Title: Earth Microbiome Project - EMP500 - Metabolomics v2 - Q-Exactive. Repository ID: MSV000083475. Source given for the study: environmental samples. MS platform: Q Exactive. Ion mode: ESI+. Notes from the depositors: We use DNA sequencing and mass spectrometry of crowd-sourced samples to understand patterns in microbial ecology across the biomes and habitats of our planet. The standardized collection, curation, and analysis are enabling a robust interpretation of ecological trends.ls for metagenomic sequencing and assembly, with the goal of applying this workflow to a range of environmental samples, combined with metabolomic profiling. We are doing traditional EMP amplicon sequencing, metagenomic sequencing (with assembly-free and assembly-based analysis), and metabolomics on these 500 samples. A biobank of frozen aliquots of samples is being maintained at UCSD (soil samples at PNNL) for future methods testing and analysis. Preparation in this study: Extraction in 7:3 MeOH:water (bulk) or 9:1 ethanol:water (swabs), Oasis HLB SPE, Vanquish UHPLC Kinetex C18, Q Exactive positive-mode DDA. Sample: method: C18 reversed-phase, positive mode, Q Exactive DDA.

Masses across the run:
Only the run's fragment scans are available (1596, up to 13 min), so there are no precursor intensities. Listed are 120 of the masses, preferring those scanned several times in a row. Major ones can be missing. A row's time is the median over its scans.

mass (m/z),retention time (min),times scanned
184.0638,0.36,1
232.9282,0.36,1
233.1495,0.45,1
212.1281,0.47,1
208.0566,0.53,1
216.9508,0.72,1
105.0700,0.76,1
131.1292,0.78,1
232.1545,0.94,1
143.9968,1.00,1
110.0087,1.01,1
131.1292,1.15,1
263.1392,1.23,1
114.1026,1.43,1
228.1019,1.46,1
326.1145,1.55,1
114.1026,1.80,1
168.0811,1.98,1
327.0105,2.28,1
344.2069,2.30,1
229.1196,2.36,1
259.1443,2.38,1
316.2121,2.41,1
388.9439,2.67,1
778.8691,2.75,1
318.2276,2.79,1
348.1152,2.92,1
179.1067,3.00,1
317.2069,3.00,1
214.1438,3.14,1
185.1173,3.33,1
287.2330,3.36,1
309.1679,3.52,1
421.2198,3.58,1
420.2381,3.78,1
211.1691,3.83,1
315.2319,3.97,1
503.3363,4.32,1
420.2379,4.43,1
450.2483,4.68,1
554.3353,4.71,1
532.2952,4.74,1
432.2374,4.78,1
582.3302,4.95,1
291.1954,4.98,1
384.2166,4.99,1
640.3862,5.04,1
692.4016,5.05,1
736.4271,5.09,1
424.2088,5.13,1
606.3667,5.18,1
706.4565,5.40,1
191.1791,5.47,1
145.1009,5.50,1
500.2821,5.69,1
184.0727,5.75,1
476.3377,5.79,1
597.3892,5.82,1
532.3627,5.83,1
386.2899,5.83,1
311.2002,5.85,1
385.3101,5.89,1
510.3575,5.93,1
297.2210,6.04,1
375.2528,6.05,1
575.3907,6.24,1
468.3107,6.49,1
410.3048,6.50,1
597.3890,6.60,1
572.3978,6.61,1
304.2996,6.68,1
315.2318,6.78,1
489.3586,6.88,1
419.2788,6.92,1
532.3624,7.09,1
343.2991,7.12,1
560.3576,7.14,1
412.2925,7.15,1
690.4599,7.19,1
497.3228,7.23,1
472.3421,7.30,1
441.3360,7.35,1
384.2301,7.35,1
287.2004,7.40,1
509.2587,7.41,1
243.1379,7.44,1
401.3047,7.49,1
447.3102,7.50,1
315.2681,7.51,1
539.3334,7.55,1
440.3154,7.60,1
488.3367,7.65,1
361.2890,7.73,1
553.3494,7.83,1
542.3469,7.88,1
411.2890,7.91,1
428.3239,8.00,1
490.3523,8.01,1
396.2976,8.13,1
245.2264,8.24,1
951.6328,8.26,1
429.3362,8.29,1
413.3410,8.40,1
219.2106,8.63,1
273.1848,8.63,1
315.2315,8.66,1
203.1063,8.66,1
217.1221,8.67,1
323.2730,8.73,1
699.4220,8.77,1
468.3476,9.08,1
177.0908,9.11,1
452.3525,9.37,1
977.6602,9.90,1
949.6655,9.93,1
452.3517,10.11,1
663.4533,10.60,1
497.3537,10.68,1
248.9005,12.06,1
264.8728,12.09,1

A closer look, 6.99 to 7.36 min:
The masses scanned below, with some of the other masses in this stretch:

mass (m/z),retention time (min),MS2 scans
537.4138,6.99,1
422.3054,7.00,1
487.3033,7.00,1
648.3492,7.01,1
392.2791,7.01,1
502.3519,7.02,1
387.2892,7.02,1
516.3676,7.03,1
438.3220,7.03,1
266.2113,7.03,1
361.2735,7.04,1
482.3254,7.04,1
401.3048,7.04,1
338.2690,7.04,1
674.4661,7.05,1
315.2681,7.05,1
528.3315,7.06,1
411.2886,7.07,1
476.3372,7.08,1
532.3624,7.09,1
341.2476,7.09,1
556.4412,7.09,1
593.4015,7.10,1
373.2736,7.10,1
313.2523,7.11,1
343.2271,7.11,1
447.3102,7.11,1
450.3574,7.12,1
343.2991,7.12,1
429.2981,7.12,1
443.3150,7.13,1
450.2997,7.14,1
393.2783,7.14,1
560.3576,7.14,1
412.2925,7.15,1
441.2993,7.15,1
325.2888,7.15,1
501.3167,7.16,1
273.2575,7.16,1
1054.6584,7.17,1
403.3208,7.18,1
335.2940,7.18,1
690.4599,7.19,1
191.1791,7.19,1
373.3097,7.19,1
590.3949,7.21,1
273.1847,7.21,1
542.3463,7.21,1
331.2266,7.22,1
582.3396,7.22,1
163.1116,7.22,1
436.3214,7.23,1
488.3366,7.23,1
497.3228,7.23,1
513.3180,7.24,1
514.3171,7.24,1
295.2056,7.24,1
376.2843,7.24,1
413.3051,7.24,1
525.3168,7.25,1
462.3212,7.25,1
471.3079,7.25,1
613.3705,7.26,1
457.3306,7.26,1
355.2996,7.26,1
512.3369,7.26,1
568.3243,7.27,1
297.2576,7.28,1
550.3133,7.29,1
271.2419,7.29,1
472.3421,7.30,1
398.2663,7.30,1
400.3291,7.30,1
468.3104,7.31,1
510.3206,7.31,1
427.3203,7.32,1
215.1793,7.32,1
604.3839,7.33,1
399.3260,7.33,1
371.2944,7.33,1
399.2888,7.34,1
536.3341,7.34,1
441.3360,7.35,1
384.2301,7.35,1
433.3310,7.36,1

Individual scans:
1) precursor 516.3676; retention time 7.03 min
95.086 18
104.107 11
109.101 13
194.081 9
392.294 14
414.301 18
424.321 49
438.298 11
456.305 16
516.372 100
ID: Low-mass fragments fit 109.101 C8H13+, 104.107 C5H14NO+, 95.086 C7H11+. Possible markers: 104.107 (choline).

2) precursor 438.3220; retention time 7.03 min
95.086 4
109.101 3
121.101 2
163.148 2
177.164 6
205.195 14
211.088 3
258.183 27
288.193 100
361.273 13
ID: Best ion formula, uncertain: C25H44NO5+. This spectrum alone may not be enough to confirm it. Confidence 0.69.
Fragment ions:
m/z 177.164 C13H21+
m/z 205.195 C15H25+
m/z 361.273 C23H37O3+ (C2H7NO2 lost)

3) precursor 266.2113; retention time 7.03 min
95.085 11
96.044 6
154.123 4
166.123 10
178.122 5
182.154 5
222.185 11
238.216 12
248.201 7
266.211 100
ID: Ion formula C16H28NO2+; adduct and structure open. Confidence 0.99.
Fragment ions:
m/z 95.085 C7H11+
m/z 96.044 C5H6NO+
m/z 154.123 C9H16NO+
m/z 166.123 C10H16NO+
m/z 178.122 C11H16NO+ (C5H12O lost)
m/z 182.154 C11H20NO+ (C5H8O lost)
m/z 222.185 C14H24NO+ (C2H4O lost)
m/z 238.216 C15H28NO+ (CO lost)
m/z 248.201 C16H26NO+ (H2O lost)
m/z 266.211 C16H28NO2+ (precursor)

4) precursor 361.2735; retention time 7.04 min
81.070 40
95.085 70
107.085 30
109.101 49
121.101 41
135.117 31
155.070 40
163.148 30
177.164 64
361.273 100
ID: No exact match. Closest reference: Lithocholic acid, CC(CCC(=O)O)C1CCC2C3CCC4CC(O)CCC4(C)C3CCC12C ([M+H-H2O]+ 359.2945), shifted by +1.9793 (+O -CH2). 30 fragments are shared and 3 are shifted. Ion formula C23H37O3+. The formula is firmer than the structure.
Fragment ions:
m/z 81.070 C6H9+
m/z 95.085 C7H11+
m/z 107.085 C8H11+
m/z 109.101 C8H13+
m/z 155.070 C8H11O3+
m/z 163.148 C12H19+
m/z 177.164 C13H21+
m/z 361.273 C23H37O3+ (precursor)

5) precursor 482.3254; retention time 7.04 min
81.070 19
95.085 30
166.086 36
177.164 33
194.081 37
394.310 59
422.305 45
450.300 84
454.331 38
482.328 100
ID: Best ion formula, uncertain: C30H44NO4+. A better scan would help confirm this. Confidence 0.86.
Fragment ions:
m/z 81.070 C6H9+
m/z 95.085 C7H11+
m/z 166.086 C9H12NO2+
m/z 177.164 C13H21+
m/z 194.081 C10H12NO3+
m/z 394.310 C27H40NO+ (C3H4O3 lost)
m/z 422.305 C28H40NO2+ (C2H4O2 lost)
m/z 450.300 C29H40NO3+ (CH4O lost)
m/z 454.331 C29H44NO3+ (CO lost)
m/z 482.328 C30H44NO4+ (precursor)

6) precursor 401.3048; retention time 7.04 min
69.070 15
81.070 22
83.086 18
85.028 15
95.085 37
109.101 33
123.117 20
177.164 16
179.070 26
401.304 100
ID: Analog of Alpha-Boswellic acid (CC1(C)CCC2(C)CCC3(C)C(=CCC4C5(C)CCC(O)C(C)(C(=O)O)C5CCC43C)C2C1); mass difference -56.0626, -C4H8. 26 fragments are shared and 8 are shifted. That gives C26H40O3 ([M+H]+). The scaffold is a hypothesis.
Fragment ions:
m/z 69.070 C5H9+
m/z 81.070 C6H9+
m/z 83.086 C6H11+
m/z 95.085 C7H11+
m/z 109.101 C8H13+
m/z 177.164 C13H21+
m/z 401.304 C26H41O3+ (precursor)

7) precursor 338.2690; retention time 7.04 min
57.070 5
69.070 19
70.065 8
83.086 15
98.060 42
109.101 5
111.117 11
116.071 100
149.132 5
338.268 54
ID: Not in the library, but it fragments like FA 15:1 amide of glutamic acid offset by -31.9898 = -O2. (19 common, 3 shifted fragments) Ion C20H36NO3+, neutral C20H35NO3. The formula is firmer than the structure.
Fragment ions:
m/z 57.070 C4H9+
m/z 69.070 C5H9+
m/z 70.065 C4H8N+
m/z 83.086 C6H11+
m/z 98.060 C5H8NO+
m/z 109.101 C8H13+
m/z 111.117 C8H15+
m/z 116.071 C5H10NO2+
m/z 149.132 C11H17+
m/z 338.268 C20H36NO3+ (precursor)

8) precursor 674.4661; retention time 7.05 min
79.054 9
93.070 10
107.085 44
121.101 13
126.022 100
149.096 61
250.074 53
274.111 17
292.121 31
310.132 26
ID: Low-mass fragments fit 149.096 C10H13O+, 107.085 C8H11+, 93.070 C7H9+, 79.054 C6H7+.

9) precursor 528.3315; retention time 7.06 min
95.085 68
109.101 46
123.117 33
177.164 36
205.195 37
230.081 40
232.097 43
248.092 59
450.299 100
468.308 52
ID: Likely formula C31H45NO6 ([M+H]+, ion C31H46NO6+). Confidence 0.83.
Fragment ions:
m/z 95.085 C7H11+
m/z 109.101 C8H13+
m/z 177.164 C13H21+
m/z 205.195 C15H25+
m/z 230.081 C13H12NO3+
m/z 232.097 C13H14NO3+
m/z 248.092 C13H14NO4+
m/z 450.299 C29H40NO3+ (C2H6O3 lost)

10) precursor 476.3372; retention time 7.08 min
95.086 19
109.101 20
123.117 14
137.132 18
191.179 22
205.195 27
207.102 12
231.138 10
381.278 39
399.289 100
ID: Ion formula C28H46NO5+; adduct and structure open. Confidence 1.00. Class: Prenol lipids.
Fragment ions:
m/z 95.086 C7H11+
m/z 109.101 C8H13+
m/z 137.132 C10H17+
m/z 191.179 C14H23+
m/z 205.195 C15H25+
m/z 207.102 C12H15O3+
m/z 231.138 C15H19O2+
m/z 381.278 C26H37O2+
m/z 399.289 C26H39O3+ (C2H7NO2 lost)

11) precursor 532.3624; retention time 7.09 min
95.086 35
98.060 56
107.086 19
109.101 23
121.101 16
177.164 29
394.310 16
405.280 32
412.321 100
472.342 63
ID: Best ion formula, uncertain: C31H50NO6+. Confidence 0.83.
Fragment ions:
m/z 95.086 C7H11+
m/z 98.060 C5H8NO+
m/z 107.086 C8H11+
m/z 109.101 C8H13+
m/z 177.164 C13H21+
m/z 394.310 C27H40NO+
m/z 405.280 C28H37O2+
m/z 412.321 C27H42NO2+
m/z 472.342 C29H46NO4+ (C2H4O2 lost)

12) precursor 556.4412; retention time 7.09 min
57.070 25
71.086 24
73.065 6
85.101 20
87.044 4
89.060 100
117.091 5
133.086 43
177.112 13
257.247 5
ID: Likely Octaethylene glycol monododecyl ether, CCCCCCCCCCCCOCCOCCOCCOCCOCCOCCOCCOCCO or a close isomer (C28H58O9, [M+NH4]+). Confidence 0.74. Class: Organooxygen compounds.
Fragment ions:
m/z 57.070 C4H9+
m/z 71.086 C5H11+
m/z 73.065 C4H9O+
m/z 85.101 C6H13+
m/z 89.060 C4H9O2+
m/z 117.091 C6H13O2+
m/z 177.112 C8H17O4+
m/z 257.247 C16H33O2+

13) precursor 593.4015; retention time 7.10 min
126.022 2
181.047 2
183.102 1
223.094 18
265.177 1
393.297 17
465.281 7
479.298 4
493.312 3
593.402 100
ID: Not annotated.

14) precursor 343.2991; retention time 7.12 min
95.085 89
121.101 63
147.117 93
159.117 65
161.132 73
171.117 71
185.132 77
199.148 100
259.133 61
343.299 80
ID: Ion formula C24H39O+; adduct and structure open. Confidence 0.99.
Fragment ions:
m/z 95.085 C7H11+
m/z 147.117 C11H15+
m/z 159.117 C12H15+
m/z 161.132 C12H17+
m/z 171.117 C13H15+
m/z 185.132 C14H17+
m/z 199.148 C15H19+
m/z 343.299 C24H39O+ (precursor)

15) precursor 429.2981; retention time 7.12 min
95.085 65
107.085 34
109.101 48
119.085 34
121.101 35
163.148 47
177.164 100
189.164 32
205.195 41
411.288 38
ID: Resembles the [M+H]+ spectrum of Bufalin (CC12CCC(O)CC1CCC1C2CCC2(C)C(c3ccc(=O)oc3)CCC12O, m/z 387.2530); the precursor differs by +C3H6. 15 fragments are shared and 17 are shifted. So [M+H]+ of C27H40O4. The formula is firmer than the structure.
Fragment ions:
m/z 95.085 C7H11+
m/z 107.085 C8H11+
m/z 109.101 C8H13+
m/z 119.085 C9H11+
m/z 163.148 C12H19+
m/z 177.164 C13H21+
m/z 189.164 C14H21+
m/z 411.288 C27H39O3+ (H2O lost)

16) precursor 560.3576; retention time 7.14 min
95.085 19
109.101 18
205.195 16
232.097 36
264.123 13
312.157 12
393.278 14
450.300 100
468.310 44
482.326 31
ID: Likely formula C32H49NO7 ([M+H]+, ion C32H50NO7+). Confidence 0.97. Class: Prenol lipids.
Fragment ions:
m/z 95.085 C7H11+
m/z 109.101 C8H13+
m/z 205.195 C15H25+
m/z 232.097 C13H14NO3+
m/z 264.123 C14H18NO4+
m/z 312.157 C16H24O6+•
m/z 393.278 C27H37O2+
m/z 450.300 C29H40NO3+
m/z 468.310 C29H42NO4+ (C3H8O3 lost)
m/z 482.326 C30H44NO4+ (C2H6O3 lost)

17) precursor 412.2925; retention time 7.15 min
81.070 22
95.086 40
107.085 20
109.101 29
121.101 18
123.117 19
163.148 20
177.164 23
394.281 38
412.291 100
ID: Ion formula C27H39O3+; adduct and structure open. The selected precursor is its M+1 isotope peak. Confidence 0.91.

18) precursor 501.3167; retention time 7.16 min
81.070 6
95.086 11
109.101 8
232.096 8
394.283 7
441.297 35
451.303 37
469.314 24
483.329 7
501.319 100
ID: Losses from the precursor: C2H4O2 to 441.297. Low-mass fragments fit 109.101 C8H13+, 95.086 C7H11+, 81.070 C6H9+.

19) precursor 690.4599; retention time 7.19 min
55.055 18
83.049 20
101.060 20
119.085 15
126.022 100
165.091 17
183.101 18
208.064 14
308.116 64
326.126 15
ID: Tentative formulas, best first: C36H68NO9S+ 0.72. If C36H68NO9S+: fragments: 326.126 C12H24NO7S+, 308.116 C12H22NO6S+, 208.064 C7H14NO4S+, 183.101 C10H15O3+, 165.091 C10H13O2+, 119.085 C9H11+, 101.060 C5H9O2+, 83.049 C5H7O+, 55.055 C4H7+.

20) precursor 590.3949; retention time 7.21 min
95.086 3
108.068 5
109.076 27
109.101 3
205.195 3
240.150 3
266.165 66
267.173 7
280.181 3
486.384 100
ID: Best ion formula, uncertain: C36H52N3O4+. Confidence 0.51.
Fragment ions:
m/z 109.076 C6H9N2+
m/z 266.165 C17H20N3+
m/z 486.384 C33H48N3+

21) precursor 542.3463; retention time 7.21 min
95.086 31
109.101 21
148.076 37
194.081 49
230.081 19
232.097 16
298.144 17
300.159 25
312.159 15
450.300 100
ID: Elutes with scan 16, and the two masses fit one molecule, C32H49NO7, as [M+H]+ there and [M+H-H2O]+ here. The ion is then C32H48NO6+.
Fragment ions:
m/z 95.086 C7H11+
m/z 109.101 C8H13+
m/z 148.076 C9H10NO+
m/z 194.081 C10H12NO3+
m/z 230.081 C13H12NO3+
m/z 232.097 C13H14NO3+
m/z 298.144 C18H20NO3+
m/z 300.159 C18H22NO3+
m/z 312.159 C19H22NO3+
m/z 450.300 C29H40NO3+ (C3H8O3 lost)

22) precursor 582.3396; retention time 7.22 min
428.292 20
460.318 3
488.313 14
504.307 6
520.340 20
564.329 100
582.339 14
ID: Elutes with scan 16, and together they fit one molecule, C32H49NO7, as [M+H]+ there and [M+Na]+ here. The ion is then C32H49NNaO7+.
Fragment ions:
m/z 428.292 C28H39NNaO+
m/z 488.313 C30H43NNaO3+ (C2H6O4 lost)
m/z 504.307 C30H43NNaO4+ (C2H6O3 lost)
m/z 520.340 C31H47NNaO4+ (CH2O3 lost)
m/z 564.329 C32H47NNaO6+ (H2O lost)
m/z 582.339 C32H49NNaO7+ (precursor)

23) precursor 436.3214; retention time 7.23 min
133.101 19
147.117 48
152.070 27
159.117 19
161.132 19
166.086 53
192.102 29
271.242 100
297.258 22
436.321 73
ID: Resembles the [M+H]+ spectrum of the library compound (CC(C=CC1=C(C)CCCC1(C)C)=CC=CC(C)=CCNC(Cc1ccccc1)C(=O)O, m/z 434.3054); the precursor differs by +H2. (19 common, 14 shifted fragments) So [M+H]+ of C29H41NO2. The link is tentative.
Fragment ions:
m/z 147.117 C11H15+
m/z 159.117 C12H15+
m/z 161.132 C12H17+
m/z 166.086 C9H12NO2+
m/z 271.242 C20H31+
m/z 436.321 C29H42NO2+ (precursor)

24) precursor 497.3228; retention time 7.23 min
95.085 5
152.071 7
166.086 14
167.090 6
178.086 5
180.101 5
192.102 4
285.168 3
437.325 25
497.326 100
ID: Best ion formula, uncertain: C24H50O8P+. A better scan would help confirm this.

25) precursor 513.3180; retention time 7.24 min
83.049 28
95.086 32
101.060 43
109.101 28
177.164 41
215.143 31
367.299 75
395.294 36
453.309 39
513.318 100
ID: Low-mass fragments fit 109.101 C8H13+, 101.060 C5H9O2+, 95.086 C7H11+, 83.049 C5H7O+.

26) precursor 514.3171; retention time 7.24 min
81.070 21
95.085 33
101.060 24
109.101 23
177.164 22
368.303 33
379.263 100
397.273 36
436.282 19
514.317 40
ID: Low-mass fragments fit 109.101 C8H13+, 101.060 C5H9O2+, 95.085 C7H11+, 81.070 C6H9+.

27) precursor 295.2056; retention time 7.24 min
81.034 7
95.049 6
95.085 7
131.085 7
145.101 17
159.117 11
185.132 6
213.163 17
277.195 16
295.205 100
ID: Ion formula C21H27O+; adduct and structure open. Confidence 1.00.
Fragment ions:
m/z 81.034 C5H5O+
m/z 95.049 C6H7O+
m/z 95.085 C7H11+
m/z 131.085 C10H11+
m/z 145.101 C11H13+
m/z 159.117 C12H15+
m/z 185.132 C14H17+
m/z 213.163 C16H21+ (C5H6O lost)
m/z 277.195 C21H25+ (H2O lost)
m/z 295.205 C21H27O+ (precursor)

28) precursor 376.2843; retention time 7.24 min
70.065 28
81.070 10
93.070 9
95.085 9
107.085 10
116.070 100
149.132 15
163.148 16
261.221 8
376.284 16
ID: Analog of FA 18:3 amide of norvaline; mass difference -2.0157, -H2. 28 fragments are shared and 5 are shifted. Ion C23H38NO3+, neutral C23H37NO3. Probably two fewer hydrogens (one more ring or double bond); the site is not known. The scaffold is a hypothesis.
Fragment ions:
m/z 70.065 C4H8N+
m/z 81.070 C6H9+
m/z 93.070 C7H9+
m/z 95.085 C7H11+
m/z 107.085 C8H11+
m/z 116.070 C5H10NO2+
m/z 149.132 C11H17+
m/z 163.148 C12H19+
m/z 261.221 C18H29O+
m/z 376.284 C23H38NO3+ (precursor)

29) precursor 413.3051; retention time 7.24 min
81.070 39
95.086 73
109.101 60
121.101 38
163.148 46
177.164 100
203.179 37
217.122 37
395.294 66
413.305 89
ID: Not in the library, but it fragments like Betulonic acid (C=C(C)C1CCC2(C(=O)O)CCC3(C)C(CCC4C5(C)CCC(=O)C(C)(C)C5CCC43C)C12) offset by -42.0470 = -C3H6. 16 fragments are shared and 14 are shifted. So [M+H]+ of C27H40O3. The scaffold is a hypothesis.
Fragment ions:
m/z 81.070 C6H9+
m/z 95.086 C7H11+
m/z 109.101 C8H13+
m/z 163.148 C12H19+
m/z 177.164 C13H21+
m/z 203.179 C15H23+
m/z 217.122 C14H17O2+
m/z 395.294 C27H39O2+ (H2O lost)
m/z 413.305 C27H41O3+ (precursor)

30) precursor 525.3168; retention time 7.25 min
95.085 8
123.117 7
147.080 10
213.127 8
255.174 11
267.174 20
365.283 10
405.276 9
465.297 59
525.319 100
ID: Losses from the precursor: C2H4O2 to 465.297. Low-mass fragments fit 95.085 C7H11+. Tentative formulas, best first: C27H45N2O8+ 0.45. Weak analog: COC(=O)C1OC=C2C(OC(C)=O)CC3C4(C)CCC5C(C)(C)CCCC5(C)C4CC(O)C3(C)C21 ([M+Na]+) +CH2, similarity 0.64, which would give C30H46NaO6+.

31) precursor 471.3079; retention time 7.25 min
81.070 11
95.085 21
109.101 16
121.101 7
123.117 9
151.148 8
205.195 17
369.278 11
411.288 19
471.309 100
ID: Ion formula C27H44NaO5+; adduct and structure open. Another ion of the same compound would help confirm this. Confidence 0.95.
Fragment ions:
m/z 81.070 C6H9+
m/z 95.085 C7H11+
m/z 109.101 C8H13+
m/z 151.148 C11H19+
m/z 205.195 C15H25+
m/z 369.278 C25H37O2+
m/z 411.288 C25H40NaO3+ (C2H4O2 lost)
m/z 471.309 C27H44NaO5+ (precursor)

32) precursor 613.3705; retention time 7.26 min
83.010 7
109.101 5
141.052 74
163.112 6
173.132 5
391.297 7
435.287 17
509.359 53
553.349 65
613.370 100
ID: Likely formula C34H54O8 ([M+Na]+, ion C34H54NaO8+). Confidence 0.99.
Fragment ions:
m/z 83.010 C2H4NaO2+
m/z 109.101 C8H13+
m/z 141.052 C5H10NaO3+
m/z 163.112 C11H15O+
m/z 173.132 C13H17+
m/z 391.297 C26H40NaO+
m/z 435.287 C27H40NaO3+
m/z 509.359 C31H50NaO4+
m/z 553.349 C32H50NaO6+ (C2H4O2 lost)
m/z 613.370 C34H54NaO8+ (precursor)

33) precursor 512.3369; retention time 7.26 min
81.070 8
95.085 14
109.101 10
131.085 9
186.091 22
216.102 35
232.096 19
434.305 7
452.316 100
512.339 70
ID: Likely formula C31H45NO5 ([M+H]+, ion C31H46NO5+). Confidence 0.86.
Fragment ions:
m/z 81.070 C6H9+
m/z 95.085 C7H11+
m/z 109.101 C8H13+
m/z 131.085 C10H11+
m/z 186.091 C12H12NO+
m/z 216.102 C13H14NO2+
m/z 232.096 C13H14NO3+
m/z 434.305 C29H40NO2+ (C2H6O3 lost)
m/z 452.316 C29H42NO3+ (C2H4O2 lost)
m/z 512.339 C31H46NO5+ (precursor)

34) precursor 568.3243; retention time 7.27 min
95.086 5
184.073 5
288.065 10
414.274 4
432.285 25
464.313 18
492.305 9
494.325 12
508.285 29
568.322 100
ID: Best ion formula, uncertain: C31H47NNaO7+. Another ion of the same compound would help confirm this. Confidence 0.64.
Fragment ions:
m/z 95.086 C7H11+
m/z 414.274 C24H39NaO4+•
m/z 432.285 C27H39NNaO2+
m/z 464.313 C28H43NNaO3+
m/z 568.322 C31H47NNaO7+ (precursor)

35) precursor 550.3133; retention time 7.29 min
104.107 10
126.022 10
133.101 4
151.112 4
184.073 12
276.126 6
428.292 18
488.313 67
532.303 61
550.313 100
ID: Best ion formula, uncertain: C26H49NO9P+. This spectrum alone may not be enough to confirm it. Confidence 0.58.
Fragment ions:
m/z 104.107 C5H14NO+
m/z 151.112 C10H15O+
m/z 184.073 C5H15NO4P+
m/z 428.292 C23H43NO4P+
m/z 488.313 C25H47NO6P+ (CH2O3 lost)
m/z 532.303 C26H47NO8P+ (H2O lost)
m/z 550.313 C26H49NO9P+ (precursor)

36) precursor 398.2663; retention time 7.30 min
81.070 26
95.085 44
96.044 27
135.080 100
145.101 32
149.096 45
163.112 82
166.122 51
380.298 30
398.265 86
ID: Best ion formula, uncertain: C23H37NNaO3+. Another ion of the same compound would help confirm this. Confidence 0.57.
Fragment ions:
m/z 81.070 C6H9+
m/z 95.085 C7H11+
m/z 96.044 C5H6NO+
m/z 135.080 C9H11O+
m/z 145.101 C11H13+
m/z 149.096 C10H13O+
m/z 163.112 C11H15O+
m/z 166.122 C10H16NO+
m/z 398.265 C23H37NNaO3+ (precursor)

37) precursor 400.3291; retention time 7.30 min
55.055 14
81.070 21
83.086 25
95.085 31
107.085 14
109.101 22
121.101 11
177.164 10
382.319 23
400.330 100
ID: Best ion formula, uncertain: C27H43O2+. The selected precursor is its M+1 isotope peak. Confidence 0.82.

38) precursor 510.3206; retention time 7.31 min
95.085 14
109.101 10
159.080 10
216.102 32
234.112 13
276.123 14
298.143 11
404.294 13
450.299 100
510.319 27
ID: Ion formula C31H44NO5+; adduct and structure open. Confidence 0.99.
Fragment ions:
m/z 95.085 C7H11+
m/z 109.101 C8H13+
m/z 159.080 C11H11O+
m/z 216.102 C13H14NO2+
m/z 234.112 C13H16NO3+
m/z 276.123 C15H18NO4+
m/z 298.143 C18H20NO3+
m/z 404.294 C28H38NO+
m/z 450.299 C29H40NO3+ (C2H4O2 lost)
m/z 510.319 C31H44NO5+ (precursor)

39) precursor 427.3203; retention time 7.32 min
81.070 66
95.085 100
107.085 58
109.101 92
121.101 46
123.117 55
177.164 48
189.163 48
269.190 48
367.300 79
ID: Level 3: related to the [M+H]+ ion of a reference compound, C=C(C)C1CCC2(COC(C)=O)CCC3(C)C(CCC4C5(C)CCC(=O)C(C)(C)C5CCC43C)C12, with -C4H8 (-56.0626 Da). 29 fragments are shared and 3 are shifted. Formula C28H42O3, [M+H]+. The formula is firmer than the structure.
Fragment ions:
m/z 81.070 C6H9+
m/z 95.085 C7H11+
m/z 107.085 C8H11+
m/z 109.101 C8H13+
m/z 177.164 C13H21+
m/z 189.163 C14H21+
m/z 367.300 C26H39O+ (C2H4O2 lost)

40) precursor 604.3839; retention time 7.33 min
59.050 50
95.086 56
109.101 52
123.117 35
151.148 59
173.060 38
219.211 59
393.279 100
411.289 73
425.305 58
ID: Best ion formula, uncertain: C34H54NO8+. Confidence 0.60.
Fragment ions:
m/z 59.050 C3H7O+
m/z 95.086 C7H11+
m/z 109.101 C8H13+
m/z 151.148 C11H19+
m/z 173.060 C11H9O2+
m/z 219.211 C16H27+
m/z 393.279 C27H37O2+
m/z 411.289 C27H39O3+
m/z 425.305 C28H41O3+

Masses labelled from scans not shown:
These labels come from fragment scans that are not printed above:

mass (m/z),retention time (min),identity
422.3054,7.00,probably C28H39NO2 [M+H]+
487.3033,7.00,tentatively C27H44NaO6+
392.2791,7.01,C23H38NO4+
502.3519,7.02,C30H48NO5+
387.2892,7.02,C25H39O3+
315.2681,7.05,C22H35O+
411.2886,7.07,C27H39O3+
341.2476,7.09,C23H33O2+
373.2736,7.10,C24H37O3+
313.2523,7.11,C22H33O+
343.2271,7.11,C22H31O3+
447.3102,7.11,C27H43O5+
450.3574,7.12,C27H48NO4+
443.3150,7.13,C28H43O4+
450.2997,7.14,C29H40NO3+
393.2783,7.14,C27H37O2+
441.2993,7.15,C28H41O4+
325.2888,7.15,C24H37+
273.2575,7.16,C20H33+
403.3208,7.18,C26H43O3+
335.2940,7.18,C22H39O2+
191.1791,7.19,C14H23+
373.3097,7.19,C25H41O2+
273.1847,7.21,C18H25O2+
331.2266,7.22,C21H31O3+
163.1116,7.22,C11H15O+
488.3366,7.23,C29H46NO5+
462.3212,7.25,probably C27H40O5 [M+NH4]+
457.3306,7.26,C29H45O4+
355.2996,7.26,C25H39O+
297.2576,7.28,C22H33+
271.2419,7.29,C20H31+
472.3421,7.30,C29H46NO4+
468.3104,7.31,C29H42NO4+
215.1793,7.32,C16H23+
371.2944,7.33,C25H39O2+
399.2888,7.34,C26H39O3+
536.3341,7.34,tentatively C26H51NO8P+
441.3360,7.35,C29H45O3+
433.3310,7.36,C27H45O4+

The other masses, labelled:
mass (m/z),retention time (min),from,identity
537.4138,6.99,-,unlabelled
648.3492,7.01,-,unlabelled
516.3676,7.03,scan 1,unlabelled
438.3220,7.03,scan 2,tentatively C25H44NO5+
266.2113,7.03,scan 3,C16H28NO2+
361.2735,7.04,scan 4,C23H37O3+
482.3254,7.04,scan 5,tentatively C30H44NO4+
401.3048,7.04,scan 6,probably C26H40O3 [M+H]+
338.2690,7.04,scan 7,C20H36NO3+
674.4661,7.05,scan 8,unlabelled
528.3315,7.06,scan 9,probably C31H45NO6 [M+H]+
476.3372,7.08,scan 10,C28H46NO5+
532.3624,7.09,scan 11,tentatively C31H50NO6+
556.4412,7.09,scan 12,"likely Octaethylene glycol monododecyl ether or an isomer, C28H58O9 [M+NH4]+, usually a lab contaminant"
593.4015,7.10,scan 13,unlabelled
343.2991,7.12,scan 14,C24H39O+
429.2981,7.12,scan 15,probably C27H40O4 [M+H]+
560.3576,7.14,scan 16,probably C32H49NO7 [M+H]+
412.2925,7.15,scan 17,perhaps an isotope peak of C27H39O3+
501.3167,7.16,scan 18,unlabelled
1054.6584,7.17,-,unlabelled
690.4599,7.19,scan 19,unlabelled
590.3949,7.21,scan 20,tentatively C36H52N3O4+
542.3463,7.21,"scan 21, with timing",probably [M+H-H2O]+ of the molecule that gives 560.3576 (C32H49NO7)
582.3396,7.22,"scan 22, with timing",probably [M+Na]+ of the molecule that gives 560.3576 (C32H49NO7)
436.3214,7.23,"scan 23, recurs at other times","probably C29H41NO2 [M+H]+ (perhaps background, or a peak's tail)"
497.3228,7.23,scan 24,tentatively C24H50O8P+
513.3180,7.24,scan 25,unlabelled
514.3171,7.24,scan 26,unlabelled
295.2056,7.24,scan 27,C21H27O+
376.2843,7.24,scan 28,C23H38NO3+
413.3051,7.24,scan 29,probably C27H40O3 [M+H]+
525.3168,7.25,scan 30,unlabelled
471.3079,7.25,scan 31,probably C27H44NaO5+
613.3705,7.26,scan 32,probably C34H54O8 [M+Na]+
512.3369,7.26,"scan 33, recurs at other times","probably C31H45NO5 [M+H]+ (perhaps background, or a peak's tail)"
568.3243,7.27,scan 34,tentatively C31H47NNaO7+
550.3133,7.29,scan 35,tentatively C26H49NO9P+
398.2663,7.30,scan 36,tentatively C23H37NNaO3+
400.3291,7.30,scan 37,perhaps an isotope peak of C27H43O2+
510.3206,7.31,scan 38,C31H44NO5+
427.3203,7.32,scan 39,probably C28H42O3 [M+H]+
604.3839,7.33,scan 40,tentatively C34H54NO8+
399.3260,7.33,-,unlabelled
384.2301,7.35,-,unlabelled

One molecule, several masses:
- At 7.14 min, 3 masses probably come from one molecule, C32H49NO7: 560.3576 [M+H]+, 582.3396 [M+Na]+ and 542.3463 [M+H-H2O]+.